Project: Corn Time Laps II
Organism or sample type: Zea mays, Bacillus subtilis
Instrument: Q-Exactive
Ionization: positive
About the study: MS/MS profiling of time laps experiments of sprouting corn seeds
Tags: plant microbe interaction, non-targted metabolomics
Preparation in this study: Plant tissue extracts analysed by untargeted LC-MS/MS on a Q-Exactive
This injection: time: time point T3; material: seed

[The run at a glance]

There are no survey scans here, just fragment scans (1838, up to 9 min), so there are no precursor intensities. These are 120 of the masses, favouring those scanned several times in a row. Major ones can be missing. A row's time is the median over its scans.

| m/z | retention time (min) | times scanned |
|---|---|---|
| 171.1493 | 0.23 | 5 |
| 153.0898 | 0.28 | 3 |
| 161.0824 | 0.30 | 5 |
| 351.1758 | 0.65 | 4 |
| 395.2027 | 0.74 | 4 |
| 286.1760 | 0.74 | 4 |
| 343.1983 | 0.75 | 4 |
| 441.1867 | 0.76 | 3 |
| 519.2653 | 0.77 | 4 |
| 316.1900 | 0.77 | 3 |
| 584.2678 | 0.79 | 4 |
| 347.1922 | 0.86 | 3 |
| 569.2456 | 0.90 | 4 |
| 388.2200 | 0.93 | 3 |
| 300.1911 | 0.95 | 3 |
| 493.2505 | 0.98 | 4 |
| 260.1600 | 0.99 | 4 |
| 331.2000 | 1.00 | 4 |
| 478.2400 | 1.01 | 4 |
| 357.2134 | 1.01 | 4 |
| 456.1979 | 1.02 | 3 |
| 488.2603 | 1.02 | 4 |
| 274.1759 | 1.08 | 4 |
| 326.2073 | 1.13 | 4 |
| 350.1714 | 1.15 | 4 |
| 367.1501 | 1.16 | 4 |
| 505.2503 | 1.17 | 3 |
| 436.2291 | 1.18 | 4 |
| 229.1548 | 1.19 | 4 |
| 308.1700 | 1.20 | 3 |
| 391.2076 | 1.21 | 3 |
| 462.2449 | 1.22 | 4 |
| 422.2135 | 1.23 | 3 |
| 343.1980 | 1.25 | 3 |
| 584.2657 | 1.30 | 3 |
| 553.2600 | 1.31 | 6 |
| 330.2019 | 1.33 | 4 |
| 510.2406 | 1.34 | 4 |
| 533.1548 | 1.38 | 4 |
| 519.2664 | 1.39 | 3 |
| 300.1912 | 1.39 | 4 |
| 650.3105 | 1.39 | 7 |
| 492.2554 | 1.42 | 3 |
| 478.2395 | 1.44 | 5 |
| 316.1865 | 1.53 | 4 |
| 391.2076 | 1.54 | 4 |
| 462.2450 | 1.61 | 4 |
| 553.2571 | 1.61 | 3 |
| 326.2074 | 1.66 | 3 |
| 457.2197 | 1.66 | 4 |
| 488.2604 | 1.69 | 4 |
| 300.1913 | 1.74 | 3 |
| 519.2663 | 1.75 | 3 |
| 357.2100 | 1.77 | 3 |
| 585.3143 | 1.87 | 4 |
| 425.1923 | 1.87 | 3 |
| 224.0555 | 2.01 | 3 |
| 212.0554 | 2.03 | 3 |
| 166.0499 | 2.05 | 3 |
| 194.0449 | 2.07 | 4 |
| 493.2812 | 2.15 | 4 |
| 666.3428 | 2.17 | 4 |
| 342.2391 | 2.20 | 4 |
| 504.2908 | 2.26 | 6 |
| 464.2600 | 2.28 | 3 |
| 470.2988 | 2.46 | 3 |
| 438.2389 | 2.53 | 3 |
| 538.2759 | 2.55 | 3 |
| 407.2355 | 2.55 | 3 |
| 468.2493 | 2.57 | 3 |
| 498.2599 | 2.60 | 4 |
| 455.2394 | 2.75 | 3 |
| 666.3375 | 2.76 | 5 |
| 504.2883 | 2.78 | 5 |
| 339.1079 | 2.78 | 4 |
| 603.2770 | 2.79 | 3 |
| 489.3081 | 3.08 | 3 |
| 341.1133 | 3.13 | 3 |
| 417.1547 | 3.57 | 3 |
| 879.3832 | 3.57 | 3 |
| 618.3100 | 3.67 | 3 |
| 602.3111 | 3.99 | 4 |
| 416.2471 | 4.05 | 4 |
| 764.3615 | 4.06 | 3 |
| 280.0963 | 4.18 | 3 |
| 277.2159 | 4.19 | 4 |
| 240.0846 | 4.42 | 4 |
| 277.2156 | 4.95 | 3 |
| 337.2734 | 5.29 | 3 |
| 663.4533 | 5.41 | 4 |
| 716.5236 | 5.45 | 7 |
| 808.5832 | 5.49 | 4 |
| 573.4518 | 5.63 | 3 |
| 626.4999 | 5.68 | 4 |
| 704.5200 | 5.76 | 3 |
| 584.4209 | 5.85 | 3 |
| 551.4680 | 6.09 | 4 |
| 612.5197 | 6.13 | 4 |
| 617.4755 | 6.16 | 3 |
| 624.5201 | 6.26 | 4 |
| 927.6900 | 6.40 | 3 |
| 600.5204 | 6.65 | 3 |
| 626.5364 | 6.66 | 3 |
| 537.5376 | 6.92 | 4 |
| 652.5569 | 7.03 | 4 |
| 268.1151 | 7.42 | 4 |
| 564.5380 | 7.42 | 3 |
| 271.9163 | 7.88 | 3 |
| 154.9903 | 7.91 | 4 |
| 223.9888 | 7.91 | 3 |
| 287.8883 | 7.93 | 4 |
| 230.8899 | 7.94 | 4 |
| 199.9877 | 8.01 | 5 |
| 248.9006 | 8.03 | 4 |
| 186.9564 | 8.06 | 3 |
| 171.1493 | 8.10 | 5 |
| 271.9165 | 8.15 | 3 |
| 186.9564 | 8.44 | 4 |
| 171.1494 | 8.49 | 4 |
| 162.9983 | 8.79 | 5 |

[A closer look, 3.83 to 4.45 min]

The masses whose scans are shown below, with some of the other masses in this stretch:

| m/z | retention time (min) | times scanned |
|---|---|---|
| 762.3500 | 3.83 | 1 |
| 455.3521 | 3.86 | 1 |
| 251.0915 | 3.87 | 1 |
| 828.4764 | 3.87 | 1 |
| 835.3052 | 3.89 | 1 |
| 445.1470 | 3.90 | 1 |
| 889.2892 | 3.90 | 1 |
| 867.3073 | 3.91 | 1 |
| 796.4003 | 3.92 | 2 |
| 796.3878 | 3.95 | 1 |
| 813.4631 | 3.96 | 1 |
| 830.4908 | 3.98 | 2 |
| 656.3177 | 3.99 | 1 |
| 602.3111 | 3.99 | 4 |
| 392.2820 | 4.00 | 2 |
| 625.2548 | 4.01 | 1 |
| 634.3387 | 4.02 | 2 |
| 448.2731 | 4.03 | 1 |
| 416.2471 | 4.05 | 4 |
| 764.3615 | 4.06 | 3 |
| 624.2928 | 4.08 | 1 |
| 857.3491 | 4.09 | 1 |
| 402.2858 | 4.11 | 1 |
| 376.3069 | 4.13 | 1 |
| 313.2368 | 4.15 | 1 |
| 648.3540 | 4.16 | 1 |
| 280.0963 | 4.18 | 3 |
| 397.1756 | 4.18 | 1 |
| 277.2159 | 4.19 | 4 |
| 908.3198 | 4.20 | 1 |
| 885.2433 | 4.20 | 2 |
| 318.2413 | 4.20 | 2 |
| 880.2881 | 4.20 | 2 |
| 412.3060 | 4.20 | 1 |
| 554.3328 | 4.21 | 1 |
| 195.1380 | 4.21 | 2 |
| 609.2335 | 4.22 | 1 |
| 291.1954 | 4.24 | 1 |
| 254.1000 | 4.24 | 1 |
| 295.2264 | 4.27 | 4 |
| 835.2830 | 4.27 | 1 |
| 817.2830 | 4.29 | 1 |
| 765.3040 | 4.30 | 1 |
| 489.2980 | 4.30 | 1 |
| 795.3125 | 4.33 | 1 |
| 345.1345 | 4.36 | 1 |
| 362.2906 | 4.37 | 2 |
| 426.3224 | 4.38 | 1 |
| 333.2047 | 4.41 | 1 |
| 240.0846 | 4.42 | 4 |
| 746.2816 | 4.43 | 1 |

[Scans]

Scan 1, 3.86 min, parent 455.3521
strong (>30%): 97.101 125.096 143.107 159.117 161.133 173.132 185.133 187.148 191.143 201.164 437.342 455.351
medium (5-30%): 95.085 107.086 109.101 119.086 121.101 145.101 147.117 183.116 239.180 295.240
Composition C30H47O3+; not identified further.
Assigned peaks: 455.351 = precursor | 437.342 = C30H45O2+ loss of H2O | 239.180 = C18H23+ | 201.164 = C15H21+ | 191.143 = C13H19O+ | 187.148 = C14H19+ | 185.133 = C14H17+ | 183.116 = C14H15+ | 173.132 = C13H17+ | 161.133 = C12H17+ | 159.117 = C12H15+ | 147.117 = C11H15+ | 145.101 = C11H13+ | 143.107 = C8H15O2+ | 125.096 = C8H13O+ | 121.101 = C9H13+ | 119.086 = C9H11+ | 109.101 = C8H13+ | 107.086 = C8H11+ | 97.101 = C7H13+ | 95.085 = C7H11+

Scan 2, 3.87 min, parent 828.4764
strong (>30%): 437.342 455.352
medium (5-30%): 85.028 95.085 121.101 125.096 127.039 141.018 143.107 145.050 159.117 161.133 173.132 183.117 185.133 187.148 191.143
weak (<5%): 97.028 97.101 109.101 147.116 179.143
Likely formula C42H66O15 ([M+NH4]+, ion C42H70NO15+).
Assigned peaks: 455.352 = C30H47O3+ | 437.342 = C30H45O2+ | 191.143 = C13H19O+ | 187.148 = C14H19+ | 185.133 = C14H17+ | 183.117 = C14H15+ | 179.143 = C12H19O+ | 173.132 = C13H17+ | 161.133 = C12H17+ | 159.117 = C12H15+ | 147.116 = C11H15+ | 145.050 = C6H9O4+ | 143.107 = C8H15O2+ | 141.018 = C6H5O4+ | 127.039 = C6H7O3+ | 125.096 = C8H13O+ | 121.101 = C9H13+ | 109.101 = C8H13+ | 97.101 = C7H13+ | 97.028 = C5H5O2+ | 95.085 = C7H11+ | 85.028 = C4H5O2+

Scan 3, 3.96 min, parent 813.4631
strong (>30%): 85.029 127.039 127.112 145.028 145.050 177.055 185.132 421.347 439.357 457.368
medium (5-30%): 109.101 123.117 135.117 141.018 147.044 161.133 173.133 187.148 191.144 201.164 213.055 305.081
Likely formula C42H68O15 ([M+H]+, ion C42H69O15+).
Assigned peaks: 457.368 = C30H49O3+ | 439.357 = C30H47O2+ | 421.347 = C30H45O+ | 305.081 = C19H13O4+ | 213.055 = C13H9O3+ | 201.164 = C15H21+ | 191.144 = C13H19O+ | 187.148 = C14H19+ | 185.132 = C14H17+ | 177.055 = C10H9O3+ | 173.133 = C13H17+ | 161.133 = C12H17+ | 147.044 = C9H7O2+ | 145.050 = C6H9O4+ | 145.028 = C9H5O2+ | 141.018 = C6H5O4+ | 135.117 = C10H15+ | 127.112 = C8H15O+ | 127.039 = C6H7O3+ | 123.117 = C9H15+ | 109.101 = C8H13+ | 85.029 = C4H5O2+

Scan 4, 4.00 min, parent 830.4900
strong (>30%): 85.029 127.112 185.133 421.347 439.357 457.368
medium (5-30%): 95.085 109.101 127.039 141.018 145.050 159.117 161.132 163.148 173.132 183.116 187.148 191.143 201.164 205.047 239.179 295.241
Elutes with scan 3, and together they fit one molecule, C42H68O15, as [M+H]+ there and [M+NH4]+ here. So this ion is probably C42H72NO15+.
Assigned peaks: 457.368 = C30H49O3+ | 439.357 = C30H47O2+ | 421.347 = C30H45O+ | 295.241 = C22H31+ | 239.179 = C18H23+ | 201.164 = C15H21+ | 191.143 = C13H19O+ | 187.148 = C14H19+ | 185.133 = C14H17+ | 183.116 = C14H15+ | 173.132 = C13H17+ | 163.148 = C12H19+ | 161.132 = C12H17+ | 159.117 = C12H15+ | 145.050 = C6H9O4+ | 141.018 = C6H5O4+ | 127.112 = C8H15O+ | 127.039 = C6H7O3+ | 109.101 = C8H13+ | 95.085 = C7H11+ | 85.029 = C4H5O2+

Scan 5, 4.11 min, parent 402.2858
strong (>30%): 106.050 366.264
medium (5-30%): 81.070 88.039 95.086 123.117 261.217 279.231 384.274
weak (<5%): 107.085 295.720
Level 3: related to FA 18:2 amide of serine, with +H2O2 (+34.0055 Da). So [M+H]+ of C21H39NO6. The formula is firmer than the structure.
Assigned peaks: 384.274 = C21H38NO5+ loss of H2O | 279.231 = C18H31O2+ | 123.117 = C9H15+ | 107.085 = C8H11+ | 106.050 = C3H8NO3+ | 95.086 = C7H11+ | 88.039 = C3H6NO2+ | 81.070 = C6H9+

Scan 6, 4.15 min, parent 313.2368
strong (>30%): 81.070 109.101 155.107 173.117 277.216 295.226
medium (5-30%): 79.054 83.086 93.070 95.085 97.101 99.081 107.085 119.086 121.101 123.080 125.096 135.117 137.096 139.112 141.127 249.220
Composition C18H33O4+; not identified further.
Assigned peaks: 295.226 = C18H31O3+ loss of H2O | 277.216 = C18H29O2+ loss of 2 H2O | 249.220 = C17H29O+ loss of CH2O2 + H2O | 173.117 = C9H17O3+ | 155.107 = C9H15O2+ | 141.127 = C9H17O+ | 139.112 = C9H15O+ | 137.096 = C9H13O+ | 135.117 = C10H15+ | 125.096 = C8H13O+ | 123.080 = C8H11O+ | 121.101 = C9H13+ | 119.086 = C9H11+ | 109.101 = C8H13+ | 107.085 = C8H11+ | 99.081 = C6H11O+ | 97.101 = C7H13+ | 95.085 = C7H11+ | 93.070 = C7H9+ | 83.086 = C6H11+ | 81.070 = C6H9+ | 79.054 = C6H7+

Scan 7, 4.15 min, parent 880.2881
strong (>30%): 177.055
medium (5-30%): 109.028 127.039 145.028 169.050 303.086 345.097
Tentatively COc1cc(C=CC(=O)OCC2OC(COC(C)=O)(OC3OC(COC(C)=O)C(O)C(OC(C)=O)C3OC(C)=O)C(OC(=O)C=Cc3ccc(O)c(OC)c3)C2O)ccc1O or a related isomer (C40H46O21, [M+NH4]+). Class: Carboxylic acids and derivatives.
Assigned peaks: 345.097 = C18H17O7+ | 303.086 = C16H15O6+ | 177.055 = C10H9O3+ | 169.050 = C8H9O4+ | 145.028 = C9H5O2+ | 127.039 = C6H7O3+ | 109.028 = C6H5O2+

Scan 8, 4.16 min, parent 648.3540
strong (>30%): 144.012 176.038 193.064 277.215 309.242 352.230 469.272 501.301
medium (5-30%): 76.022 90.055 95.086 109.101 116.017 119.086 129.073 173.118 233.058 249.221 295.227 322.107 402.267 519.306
Ion formula probably C30H54N3O10S+.
Assigned peaks: 519.306 = C28H43N2O7+ | 501.301 = C25H45N2O6S+ | 352.230 = C20H34NO2S+ | 309.242 = C19H33O3+ | 295.227 = C18H31O3+ | 277.215 = C18H29O2+ | 249.221 = C17H29O+ | 176.038 = C6H10NO3S+ | 173.118 = C9H17O3+ | 144.012 = C5H6NO2S+ | 129.073 = C7H13S+ | 119.086 = C9H11+ | 116.017 = C4H6NOS+ | 109.101 = C8H13+ | 95.086 = C7H11+ | 90.055 = C3H8NO2+ | 76.022 = C2H6NS+

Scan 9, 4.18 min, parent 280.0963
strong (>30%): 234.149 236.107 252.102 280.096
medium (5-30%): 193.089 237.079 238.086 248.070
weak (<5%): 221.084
Ion formula probably C17H14NO3+.
Assigned peaks: 280.096 = precursor | 252.102 = C16H14NO2+ loss of CO | 248.070 = C16H10NO2+ loss of CH4O | 238.086 = C15H12NO2+ loss of C2H2O | 236.107 = C16H14NO+ loss of CO2

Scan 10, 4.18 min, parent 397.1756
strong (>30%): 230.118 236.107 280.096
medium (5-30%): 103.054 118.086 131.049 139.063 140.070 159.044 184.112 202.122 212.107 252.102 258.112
Likely formula C22H24N2O5 ([M+H]+, ion C22H25N2O5+).
Assigned peaks: 280.096 = C17H14NO3+ | 258.112 = C15H16NO3+ | 252.102 = C16H14NO2+ | 236.107 = C16H14NO+ | 230.118 = C14H16NO2+ | 212.107 = C14H14NO+ | 202.122 = C13H16NO+ | 184.112 = C13H14N+ | 159.044 = C10H7O2+ | 140.070 = C7H10NO2+ | 131.049 = C9H7O+ | 118.086 = C5H12NO2+ | 103.054 = C8H7+

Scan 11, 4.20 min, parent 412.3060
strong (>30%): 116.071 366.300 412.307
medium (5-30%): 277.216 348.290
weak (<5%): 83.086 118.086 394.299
Likely formula C23H41NO5 ([M+H]+, ion C23H42NO5+). This scan alone may not settle the call.
Assigned peaks: 412.307 = precursor | 366.300 = C22H40NO3+ loss of CH2O2 | 348.290 = C22H38NO2+ loss of CH2O2 + H2O | 277.216 = C18H29O2+ | 118.086 = C5H12NO2+ | 116.071 = C5H10NO2+ | 83.086 = C6H11+

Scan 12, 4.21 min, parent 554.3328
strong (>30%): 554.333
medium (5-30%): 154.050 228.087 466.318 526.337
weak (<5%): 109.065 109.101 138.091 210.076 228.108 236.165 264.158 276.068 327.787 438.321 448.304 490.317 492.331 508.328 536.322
Ion formula probably C29H48NO9+.
Assigned peaks: 554.333 = precursor | 536.322 = C29H46NO8+ loss of H2O | 526.337 = C28H48NO8+ loss of CO | 508.328 = C28H46NO7+ loss of CH2O2 | 492.331 = C28H46NO6+ loss of CH2O3 | 490.317 = C28H44NO6+ loss of CH2O2 + H2O | 466.318 = C26H44NO6+ loss of C3H4O3 | 438.321 = C25H44NO5+ | 264.158 = C15H22NO3+ | 236.165 = C14H22NO2+ | 228.108 = C7H18NO7+ | 228.087 = C10H14NO5+ | 210.076 = C10H12NO4+ | 154.050 = C7H8NO3+ | 138.091 = C8H12NO+ | 109.101 = C8H13+ | 109.065 = C7H9O+

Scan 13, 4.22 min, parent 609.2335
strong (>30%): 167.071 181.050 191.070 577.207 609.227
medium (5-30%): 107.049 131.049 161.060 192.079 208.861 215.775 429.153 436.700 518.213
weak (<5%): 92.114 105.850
Ion formula probably C33H37O11+.
Assigned peaks: 609.227 = precursor | 577.207 = C32H33O10+ loss of CH4O | 429.153 = C23H25O8+ | 191.070 = C11H11O3+ | 181.050 = C9H9O4+ | 167.071 = C9H11O3+ | 161.060 = C10H9O2+ | 131.049 = C9H7O+ | 107.049 = C7H7O+

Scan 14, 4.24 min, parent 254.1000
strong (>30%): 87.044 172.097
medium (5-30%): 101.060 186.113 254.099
[M+Na]+ of C10H17NO5; best candidate, uncertain: 2-[acetyl(2-acetyloxyethyl)amino]ethyl acetate, CC(=O)OCCN(CCOC(C)=O)C(C)=O. Class: Carboxylic acids and derivatives.
Chance of each structure for C10H17NO5 [M+Na]+: 0.65 2-[acetyl(2-acetyloxyethyl)amino]ethyl acetate, CC(=O)OCCN(CCOC(C)=O)C(C)=O | 0.35 none of these
Assigned peaks: 254.099 = precursor | 186.113 = C9H16NO3+ loss of CHNaO2 | 172.097 = C8H14NO3+ loss of C2H3NaO2 | 101.060 = C5H9O2+ | 87.044 = C4H7O2+

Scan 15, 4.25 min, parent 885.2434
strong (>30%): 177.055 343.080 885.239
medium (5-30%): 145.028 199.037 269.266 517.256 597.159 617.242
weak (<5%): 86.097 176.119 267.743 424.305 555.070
Appears at about the same time as scan 7, and the two masses fit one molecule, C40H46O21, as [M+NH4]+ there and [M+Na]+ here. Tentatively COc1cc(C=CC(=O)OCC2OC(COC(C)=O)(OC3OC(COC(C)=O)C(O)C(OC(C)=O)C3OC(C)=O)C(OC(=O)C=Cc3ccc(O)c(OC)c3)C2O)ccc1O or a related isomer (C40H46O21, [M+Na]+).
Assigned peaks: 885.239 = precursor | 199.037 = C10H8NaO3+ | 177.055 = C10H9O3+ | 145.028 = C9H5O2+

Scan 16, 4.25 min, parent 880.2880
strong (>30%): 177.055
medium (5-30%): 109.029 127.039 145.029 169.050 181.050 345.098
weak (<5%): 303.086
Tentatively COc1cc(C=CC(=O)OCC2OC(COC(C)=O)(OC3OC(COC(C)=O)C(O)C(OC(C)=O)C3OC(C)=O)C(OC(=O)C=Cc3ccc(O)c(OC)c3)C2O)ccc1O or a related isomer (C40H46O21, [M+NH4]+).
Assigned peaks: 345.098 = C18H17O7+ | 303.086 = C16H15O6+ | 181.050 = C9H9O4+ | 177.055 = C10H9O3+ | 169.050 = C8H9O4+ | 145.029 = C9H5O2+ | 127.039 = C6H7O3+ | 109.029 = C6H5O2+

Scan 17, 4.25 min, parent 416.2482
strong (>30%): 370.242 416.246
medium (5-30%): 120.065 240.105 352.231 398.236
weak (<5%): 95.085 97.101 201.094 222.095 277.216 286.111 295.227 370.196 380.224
Ion formula probably C21H38NO5S+.
Assigned peaks: 416.246 = precursor | 398.236 = C21H36NO4S+ loss of H2O | 380.224 = C21H34NO3S+ loss of 2 H2O | 370.242 = C20H36NO3S+ loss of CH2O2 | 352.231 = C20H34NO2S+ loss of CH2O2 + H2O | 295.227 = C18H31O3+ | 286.111 = C13H20NO4S+ | 277.216 = C18H29O2+ | 240.105 = C12H18NO2S+ | 222.095 = C12H16NOS+ | 201.094 = C10H17O2S+ | 120.065 = C4H10NO3+ | 97.101 = C7H13+ | 95.085 = C7H11+

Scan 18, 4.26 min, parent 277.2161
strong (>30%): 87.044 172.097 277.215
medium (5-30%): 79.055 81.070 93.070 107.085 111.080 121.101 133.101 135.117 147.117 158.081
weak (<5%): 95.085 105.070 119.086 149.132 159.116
Composition C18H29O2+; not identified further. This scan alone may not settle the call.

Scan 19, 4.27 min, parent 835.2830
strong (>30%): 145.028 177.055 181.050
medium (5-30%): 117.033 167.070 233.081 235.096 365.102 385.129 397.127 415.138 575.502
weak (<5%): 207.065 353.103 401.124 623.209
Ion formula probably C43H47O17+.
Assigned peaks: 415.138 = C22H23O8+ | 401.124 = C21H21O8+ | 397.127 = C22H21O7+ | 385.129 = C21H21O7+ | 365.102 = C21H17O6+ | 353.103 = C20H17O6+ | 235.096 = C13H15O4+ | 233.081 = C13H13O4+ | 207.065 = C11H11O4+ | 181.050 = C9H9O4+ | 177.055 = C10H9O3+ | 167.070 = C9H11O3+ | 145.028 = C9H5O2+ | 117.033 = C8H5O+

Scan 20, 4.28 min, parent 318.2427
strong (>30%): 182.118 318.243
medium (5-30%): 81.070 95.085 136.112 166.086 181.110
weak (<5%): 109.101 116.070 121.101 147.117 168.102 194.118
Likely formula C20H31NO2 ([M+H]+, ion C20H32NO2+).
Assigned peaks: 318.243 = precursor | 194.118 = C11H16NO2+ | 182.118 = C10H16NO2+ | 181.110 = C10H15NO2+• | 168.102 = C9H14NO2+ | 166.086 = C9H12NO2+ | 147.117 = C11H15+ | 136.112 = C9H14N+ | 121.101 = C9H13+ | 116.070 = C5H10NO2+ | 109.101 = C8H13+ | 95.085 = C7H11+ | 81.070 = C6H9+

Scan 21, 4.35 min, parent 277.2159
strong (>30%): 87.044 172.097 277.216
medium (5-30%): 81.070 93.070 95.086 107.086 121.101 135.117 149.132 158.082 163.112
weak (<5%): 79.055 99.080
Composition C18H29O2+; not identified further. This scan alone may not settle the call.
Assigned peaks: 277.216 = precursor | 163.112 = C11H15O+ | 149.132 = C11H17+ | 135.117 = C10H15+ | 121.101 = C9H13+ | 107.086 = C8H11+ | 99.080 = C6H11O+ | 95.086 = C7H11+ | 93.070 = C7H9+ | 87.044 = C4H7O2+ | 81.070 = C6H9+ | 79.055 = C6H7+

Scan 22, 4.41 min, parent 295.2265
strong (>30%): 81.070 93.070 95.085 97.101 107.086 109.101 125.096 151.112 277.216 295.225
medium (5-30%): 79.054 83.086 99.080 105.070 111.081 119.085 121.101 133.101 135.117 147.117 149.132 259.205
Tentatively the lipid FA 18:3;O (C18H30O3, [M+H]+).
Assigned peaks: 295.225 = precursor | 277.216 = C18H29O2+ loss of H2O | 259.205 = C18H27O+ loss of 2 H2O | 151.112 = C10H15O+ | 149.132 = C11H17+ | 147.117 = C11H15+ | 135.117 = C10H15+ | 133.101 = C10H13+ | 125.096 = C8H13O+ | 121.101 = C9H13+ | 119.085 = C9H11+ | 111.081 = C7H11O+ | 109.101 = C8H13+ | 107.086 = C8H11+ | 105.070 = C8H9+ | 99.080 = C6H11O+ | 97.101 = C7H13+ | 95.085 = C7H11+ | 93.070 = C7H9+ | 83.086 = C6H11+ | 81.070 = C6H9+ | 79.054 = C6H7+

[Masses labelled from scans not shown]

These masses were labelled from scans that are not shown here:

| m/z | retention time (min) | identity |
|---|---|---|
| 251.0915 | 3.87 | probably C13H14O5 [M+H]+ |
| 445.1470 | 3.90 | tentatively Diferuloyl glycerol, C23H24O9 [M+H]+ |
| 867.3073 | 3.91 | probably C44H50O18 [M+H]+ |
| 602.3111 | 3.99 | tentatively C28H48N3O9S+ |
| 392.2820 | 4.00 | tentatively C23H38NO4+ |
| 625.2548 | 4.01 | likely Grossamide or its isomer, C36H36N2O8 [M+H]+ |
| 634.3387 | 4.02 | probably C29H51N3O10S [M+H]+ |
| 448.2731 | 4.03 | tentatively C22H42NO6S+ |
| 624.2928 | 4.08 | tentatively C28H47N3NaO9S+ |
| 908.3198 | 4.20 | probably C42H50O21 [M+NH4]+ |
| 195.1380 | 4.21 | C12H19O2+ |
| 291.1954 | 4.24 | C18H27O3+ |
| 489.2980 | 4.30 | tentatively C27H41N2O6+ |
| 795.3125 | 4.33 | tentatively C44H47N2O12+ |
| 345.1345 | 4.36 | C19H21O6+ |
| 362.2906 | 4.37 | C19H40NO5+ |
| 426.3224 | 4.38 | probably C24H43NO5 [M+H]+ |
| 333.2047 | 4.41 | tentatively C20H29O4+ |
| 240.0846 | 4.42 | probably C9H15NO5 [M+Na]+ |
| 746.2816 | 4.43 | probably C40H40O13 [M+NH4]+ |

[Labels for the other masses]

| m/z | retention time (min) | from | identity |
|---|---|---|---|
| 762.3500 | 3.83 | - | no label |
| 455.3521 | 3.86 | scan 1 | C30H47O3+ |
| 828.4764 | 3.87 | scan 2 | probably C42H66O15 [M+NH4]+ |
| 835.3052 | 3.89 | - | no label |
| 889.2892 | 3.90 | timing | probably [M+Na]+ of the molecule that gives 867.3073 (C44H50O18) |
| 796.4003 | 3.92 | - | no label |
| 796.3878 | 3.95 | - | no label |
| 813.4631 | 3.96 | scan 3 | probably C42H68O15 [M+H]+ |
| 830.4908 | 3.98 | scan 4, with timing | probably [M+NH4]+ of the molecule that gives 813.4631 (C42H68O15) |
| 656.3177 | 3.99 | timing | probably [M+Na]+ of the molecule that gives 634.3387 (C29H51N3O10S) |
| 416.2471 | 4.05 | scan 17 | tentatively C21H38NO5S+ |
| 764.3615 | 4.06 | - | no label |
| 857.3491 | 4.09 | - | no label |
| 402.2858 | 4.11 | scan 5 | probably C21H39NO6 [M+H]+ |
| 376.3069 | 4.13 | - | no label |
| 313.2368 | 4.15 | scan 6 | C18H33O4+ |
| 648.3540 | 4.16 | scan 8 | tentatively C30H54N3O10S+ |
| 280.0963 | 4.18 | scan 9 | tentatively C17H14NO3+ |
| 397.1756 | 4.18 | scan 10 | probably C22H24N2O5 [M+H]+ |
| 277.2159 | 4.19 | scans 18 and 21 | probably C18H29O2+ |
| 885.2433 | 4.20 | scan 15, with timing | probably [M+Na]+ of the molecule that gives 880.2881 (C40H46O21) |
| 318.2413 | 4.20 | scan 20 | probably C20H31NO2 [M+H]+ |
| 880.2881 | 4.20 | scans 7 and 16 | tentatively COc1cc(C=CC(=O)OCC2OC(COC(C)=O)(OC3OC(COC(C)=O)C(O)C(OC(C)=O)C3OC(C)=O)C(OC(=O)C=Cc3ccc(O)c(OC)c3)C2O)ccc1O or an isomer, C40H46O21 [M+NH4]+ |
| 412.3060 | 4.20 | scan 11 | probably C23H41NO5 [M+H]+ |
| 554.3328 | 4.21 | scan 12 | tentatively C29H48NO9+ |
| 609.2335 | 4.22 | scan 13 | tentatively C33H37O11+ |
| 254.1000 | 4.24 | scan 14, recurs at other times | tentatively 2-[acetyl(2-acetyloxyethyl)amino]ethyl acetate, C10H17NO5 [M+Na]+, usually a lab contaminant (perhaps background, or a peak's tail) |
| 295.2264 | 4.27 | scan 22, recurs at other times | tentatively FA 18:3;O, C18H30O3 [M+H]+ (perhaps background, or a peak's tail) |
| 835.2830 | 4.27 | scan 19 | tentatively C43H47O17+ |
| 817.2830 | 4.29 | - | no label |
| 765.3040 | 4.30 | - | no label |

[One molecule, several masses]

- At 3.91 min, 2 masses probably come from one molecule, C44H50O18: 867.3073 [M+H]+ and 889.2892 [M+Na]+.
- At 3.96 min, 2 masses probably come from one molecule, C42H68O15: 813.4631 [M+H]+ and 830.4908 [M+NH4]+.
- At 4.02 min, 2 masses probably come from one molecule, C29H51N3O10S: 634.3387 [M+H]+ and 656.3177 [M+Na]+.
- At 4.20 min, 2 masses probably come from one molecule, tentatively COc1cc(C=CC(=O)OCC2OC(COC(C)=O)(OC3OC(COC(C)=O)C(O)C(OC(C)=O)C3OC(C)=O)C(OC(=O)C=Cc3ccc(O)c(OC)c3)C2O)ccc1O or an isomer (C40H46O21): 880.2881 [M+NH4]+ and 885.2433 [M+Na]+.